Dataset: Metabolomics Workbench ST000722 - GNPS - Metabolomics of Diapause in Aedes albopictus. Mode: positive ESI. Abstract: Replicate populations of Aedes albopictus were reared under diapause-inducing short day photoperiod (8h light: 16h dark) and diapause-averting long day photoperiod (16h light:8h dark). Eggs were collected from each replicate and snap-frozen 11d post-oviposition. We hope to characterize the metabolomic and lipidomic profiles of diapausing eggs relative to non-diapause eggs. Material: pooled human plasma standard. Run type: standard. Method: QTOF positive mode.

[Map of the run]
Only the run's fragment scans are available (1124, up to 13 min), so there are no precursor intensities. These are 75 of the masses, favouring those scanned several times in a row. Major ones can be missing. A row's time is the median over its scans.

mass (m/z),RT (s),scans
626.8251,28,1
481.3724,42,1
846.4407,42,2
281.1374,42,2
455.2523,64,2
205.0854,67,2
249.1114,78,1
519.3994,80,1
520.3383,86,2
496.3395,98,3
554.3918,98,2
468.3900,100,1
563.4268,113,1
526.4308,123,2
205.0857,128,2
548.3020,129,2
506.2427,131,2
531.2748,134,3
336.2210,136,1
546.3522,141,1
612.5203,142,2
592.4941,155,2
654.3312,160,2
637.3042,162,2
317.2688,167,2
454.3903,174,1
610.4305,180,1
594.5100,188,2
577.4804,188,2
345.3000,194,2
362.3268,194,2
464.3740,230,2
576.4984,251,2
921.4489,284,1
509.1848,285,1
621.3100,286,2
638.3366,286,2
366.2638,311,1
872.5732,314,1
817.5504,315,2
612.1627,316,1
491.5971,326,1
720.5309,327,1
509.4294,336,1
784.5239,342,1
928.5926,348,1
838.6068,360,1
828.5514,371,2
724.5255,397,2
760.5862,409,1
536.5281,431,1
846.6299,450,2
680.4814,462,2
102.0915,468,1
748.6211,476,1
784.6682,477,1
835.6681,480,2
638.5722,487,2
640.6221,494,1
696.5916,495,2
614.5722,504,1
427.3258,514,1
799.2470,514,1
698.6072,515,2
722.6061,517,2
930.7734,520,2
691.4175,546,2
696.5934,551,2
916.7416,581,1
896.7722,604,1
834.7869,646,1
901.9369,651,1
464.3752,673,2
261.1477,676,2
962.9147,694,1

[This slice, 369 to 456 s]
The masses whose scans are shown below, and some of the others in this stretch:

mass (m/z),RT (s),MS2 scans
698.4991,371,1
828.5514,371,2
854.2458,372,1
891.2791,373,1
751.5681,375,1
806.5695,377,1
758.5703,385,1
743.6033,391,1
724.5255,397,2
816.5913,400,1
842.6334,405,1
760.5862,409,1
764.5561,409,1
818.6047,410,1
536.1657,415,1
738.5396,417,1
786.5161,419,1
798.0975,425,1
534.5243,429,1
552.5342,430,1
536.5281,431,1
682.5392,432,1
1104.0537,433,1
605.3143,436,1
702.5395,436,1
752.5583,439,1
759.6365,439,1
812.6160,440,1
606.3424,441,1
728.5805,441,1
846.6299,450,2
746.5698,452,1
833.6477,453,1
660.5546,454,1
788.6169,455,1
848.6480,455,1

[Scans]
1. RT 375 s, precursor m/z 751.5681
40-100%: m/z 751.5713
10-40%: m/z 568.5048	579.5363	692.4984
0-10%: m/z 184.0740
Probably SM 36:2;O2, C41H81N2O6P, as [M+Na]+.
Annotated peaks: m/z 751.5713 precursor; m/z 692.4984 C38H72NNaO6P+ (loss of C3H9N)

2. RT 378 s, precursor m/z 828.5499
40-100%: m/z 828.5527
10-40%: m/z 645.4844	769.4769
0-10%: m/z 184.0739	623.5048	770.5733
C46H80NNaO8P+; most likely C46H80NO8P as [M+Na]+. No structure assigned.
Annotated peaks: m/z 828.5527 precursor; m/z 769.4769 C43H71NaO8P+ (loss of C3H9N); m/z 623.5048 C41H67O4+

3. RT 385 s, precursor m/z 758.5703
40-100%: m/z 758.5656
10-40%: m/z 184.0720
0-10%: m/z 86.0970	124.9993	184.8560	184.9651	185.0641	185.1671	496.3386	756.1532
[M+H]+ of PC 34:2, C42H80NO8P (rule-based lipid annotation). Only the total of carbons and double bonds is known.
Annotated peaks: m/z 758.5656 precursor; m/z 496.3386 C24H51NO7P+; m/z 184.0720 C5H15NO4P+; m/z 124.9993 C2H6O4P+; m/z 86.0970 C5H12N+

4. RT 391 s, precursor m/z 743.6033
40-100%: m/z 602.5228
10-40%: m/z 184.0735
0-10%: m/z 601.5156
Tentative composition C42H84N2O6P+. A better scan would help confirm this.

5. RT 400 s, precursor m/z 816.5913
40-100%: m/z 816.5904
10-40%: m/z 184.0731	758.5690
Composition C48H83NO7P+; not identified further.

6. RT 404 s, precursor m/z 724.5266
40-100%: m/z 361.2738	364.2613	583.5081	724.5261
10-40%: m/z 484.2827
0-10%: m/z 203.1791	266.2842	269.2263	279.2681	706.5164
A weak lead: PE O-36:5, C41H74NO7P, [M+H]+.
Annotated peaks: m/z 724.5261 precursor; m/z 706.5164 C41H73NO6P+ (loss of H2O); m/z 583.5081 C39H67O3+; m/z 484.2827 C25H43NO6P+; m/z 361.2738 C23H37O3+; m/z 279.2681 C19H35O+; m/z 269.2263 C20H29+; m/z 266.2842 C18H36N+; m/z 203.1791 C15H23+

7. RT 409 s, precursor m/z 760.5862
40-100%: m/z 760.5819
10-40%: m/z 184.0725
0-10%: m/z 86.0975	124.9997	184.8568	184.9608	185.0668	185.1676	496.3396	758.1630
[M+H]+ of PC 34:1, C42H82NO8P (rule-based lipid annotation).
Annotated peaks: m/z 760.5819 precursor; m/z 496.3396 C24H51NO7P+; m/z 184.0725 C5H15NO4P+; m/z 124.9997 C2H6O4P+

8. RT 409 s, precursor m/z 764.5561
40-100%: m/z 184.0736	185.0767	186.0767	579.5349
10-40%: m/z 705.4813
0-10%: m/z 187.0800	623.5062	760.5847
Tentative composition C42H80NNaO7P+.
Annotated peaks: m/z 705.4813 C39H71NaO7P+ (loss of C3H9N); m/z 623.5062 C41H67O4+; m/z 186.0767 C8H12NO4+

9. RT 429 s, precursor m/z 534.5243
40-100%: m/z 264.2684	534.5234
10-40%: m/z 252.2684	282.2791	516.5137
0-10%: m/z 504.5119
Composition C35H68NO2+; not identified further. Class: Sphingolipids.
Annotated peaks: m/z 534.5234 precursor; m/z 516.5137 C35H66NO+ (loss of H2O); m/z 504.5119 C34H66NO+ (loss of CH2O); m/z 282.2791 C18H36NO+; m/z 264.2684 C18H34N+; m/z 252.2684 C17H34N+

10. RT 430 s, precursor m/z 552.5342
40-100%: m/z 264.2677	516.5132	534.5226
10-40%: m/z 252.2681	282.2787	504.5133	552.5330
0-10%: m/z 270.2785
[M+H]+ of Cer 18:1;O2/17:0, C35H69NO3 (rule-based lipid annotation). Double-bond positions are not determined.
Annotated peaks: m/z 552.5330 precursor; m/z 534.5226 C35H68NO2+ (loss of H2O); m/z 516.5132 C35H66NO+ (loss of 2 H2O); m/z 504.5133 C34H66NO+ (loss of CH4O2); m/z 282.2787 C18H36NO+; m/z 270.2785 C17H36NO+; m/z 264.2677 C18H34N+; m/z 252.2681 C17H34N+

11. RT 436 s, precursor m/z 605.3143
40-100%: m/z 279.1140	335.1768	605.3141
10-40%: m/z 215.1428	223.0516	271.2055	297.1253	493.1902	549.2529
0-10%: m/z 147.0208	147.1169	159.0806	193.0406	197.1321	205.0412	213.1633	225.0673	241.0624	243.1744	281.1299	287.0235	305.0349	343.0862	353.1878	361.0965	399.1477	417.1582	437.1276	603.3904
Tentative: Bis (2,4-di-tert-butylphenyl) pentaerythritol diphosphite (C33H50O6P2, [M+H]+), c1(OP2OCC3(CO2)COP(Oc2ccc(C(C)(C)C)cc2C(C)(C)C)OC3)ccc(C(C)(C)C)cc1C(C)(C)C, or a close isomer.
Annotated peaks: m/z 605.3141 precursor; m/z 335.1768 C19H28O3P+; m/z 279.1140 C15H20O3P+; m/z 271.2055 C19H27O+; m/z 243.1744 C17H23O+; m/z 223.0516 C11H12O3P+; m/z 215.1428 C15H19O+; m/z 213.1633 C16H21+; m/z 159.0806 C11H11O+

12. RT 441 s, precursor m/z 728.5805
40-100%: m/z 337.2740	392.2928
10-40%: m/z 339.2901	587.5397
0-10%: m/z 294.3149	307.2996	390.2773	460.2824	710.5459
Formula candidates: C45H78NO6+ 0.37. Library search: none.

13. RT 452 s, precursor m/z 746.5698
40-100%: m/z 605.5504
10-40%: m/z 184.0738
Composition C41H81NO8P+; not identified further.
Annotated peaks: m/z 605.5504 C39H73O4+; m/z 184.0738 C5H15NO4P+

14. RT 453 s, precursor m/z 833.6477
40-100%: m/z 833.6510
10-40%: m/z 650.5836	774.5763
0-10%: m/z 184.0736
[M+Na]+ of SM 42:3;O2, C47H91N2O6P.
Annotated peaks: m/z 833.6510 precursor; m/z 774.5763 C44H82NNaO6P+ (loss of C3H9N)

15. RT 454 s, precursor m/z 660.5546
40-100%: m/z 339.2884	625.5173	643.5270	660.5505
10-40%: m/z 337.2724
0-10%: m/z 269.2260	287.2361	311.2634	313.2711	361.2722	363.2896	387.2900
diacylglycerol; DG 38:5; C41H70O5; [M+NH4]+.
Annotated peaks: m/z 660.5505 precursor; m/z 643.5270 C41H71O5+ (loss of NH3); m/z 625.5173 C41H69O4+ (loss of H2O + NH3); m/z 387.2900 C25H39O3+; m/z 363.2896 C23H39O3+; m/z 361.2722 C23H37O3+; m/z 339.2884 C21H39O3+; m/z 337.2724 C21H37O3+; m/z 313.2711 C19H37O3+; m/z 287.2361 C20H31O+; m/z 269.2260 C20H29+

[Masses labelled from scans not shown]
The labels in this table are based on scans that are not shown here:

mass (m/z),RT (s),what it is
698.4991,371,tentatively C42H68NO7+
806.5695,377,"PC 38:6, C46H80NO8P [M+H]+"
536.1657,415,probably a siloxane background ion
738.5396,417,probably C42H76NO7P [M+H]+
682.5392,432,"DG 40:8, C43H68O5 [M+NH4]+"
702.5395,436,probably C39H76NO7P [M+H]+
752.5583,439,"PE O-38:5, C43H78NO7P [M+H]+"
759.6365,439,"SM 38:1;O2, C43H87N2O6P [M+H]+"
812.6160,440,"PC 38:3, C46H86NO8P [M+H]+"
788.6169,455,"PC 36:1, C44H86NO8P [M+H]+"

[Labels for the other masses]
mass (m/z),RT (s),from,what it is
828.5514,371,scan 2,probably C46H80NO8P [M+Na]+
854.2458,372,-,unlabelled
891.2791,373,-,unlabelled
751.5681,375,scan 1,"likely SM 36:2;O2, C41H81N2O6P [M+Na]+"
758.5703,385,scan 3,"PC 34:2, C42H80NO8P [M+H]+"
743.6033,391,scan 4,tentatively C42H84N2O6P+
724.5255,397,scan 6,"tentatively PE O-36:5, C41H74NO7P [M+H]+"
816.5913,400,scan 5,probably C48H83NO7P+
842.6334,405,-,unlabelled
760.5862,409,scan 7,"PC 34:1, C42H82NO8P [M+H]+"
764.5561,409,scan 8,tentatively C42H80NNaO7P+
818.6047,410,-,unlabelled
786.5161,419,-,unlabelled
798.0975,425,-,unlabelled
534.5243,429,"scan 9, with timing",probably [M+H-H2O]+ of the molecule that gives 552.5342 (Cer 18:1;O2/17:0)
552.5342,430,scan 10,"Cer 18:1;O2/17:0, C35H69NO3 [M+H]+"
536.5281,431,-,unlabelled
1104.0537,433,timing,probably [2M+H]+ of the molecule that gives 552.5342 (Cer 18:1;O2/17:0)
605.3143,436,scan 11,"tentatively Bis (2,4-di-tert-butylphenyl) pentaerythritol diphosphite or an isomer, C33H50O6P2 [M+H]+, usually a lab contaminant"
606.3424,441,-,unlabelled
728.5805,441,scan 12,unlabelled
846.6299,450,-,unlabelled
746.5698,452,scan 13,C41H81NO8P+
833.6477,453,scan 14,"SM 42:3;O2, C47H91N2O6P [M+Na]+"
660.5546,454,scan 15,"DG 38:5, C41H70O5 [M+NH4]+"
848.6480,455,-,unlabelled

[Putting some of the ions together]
- At 430 s, 3 masses probably come from one molecule, Cer 18:1;O2/17:0 (C35H69NO3): 552.5342 [M+H]+, 534.5243 [M+H-H2O]+ and 1104.0537 [2M+H]+.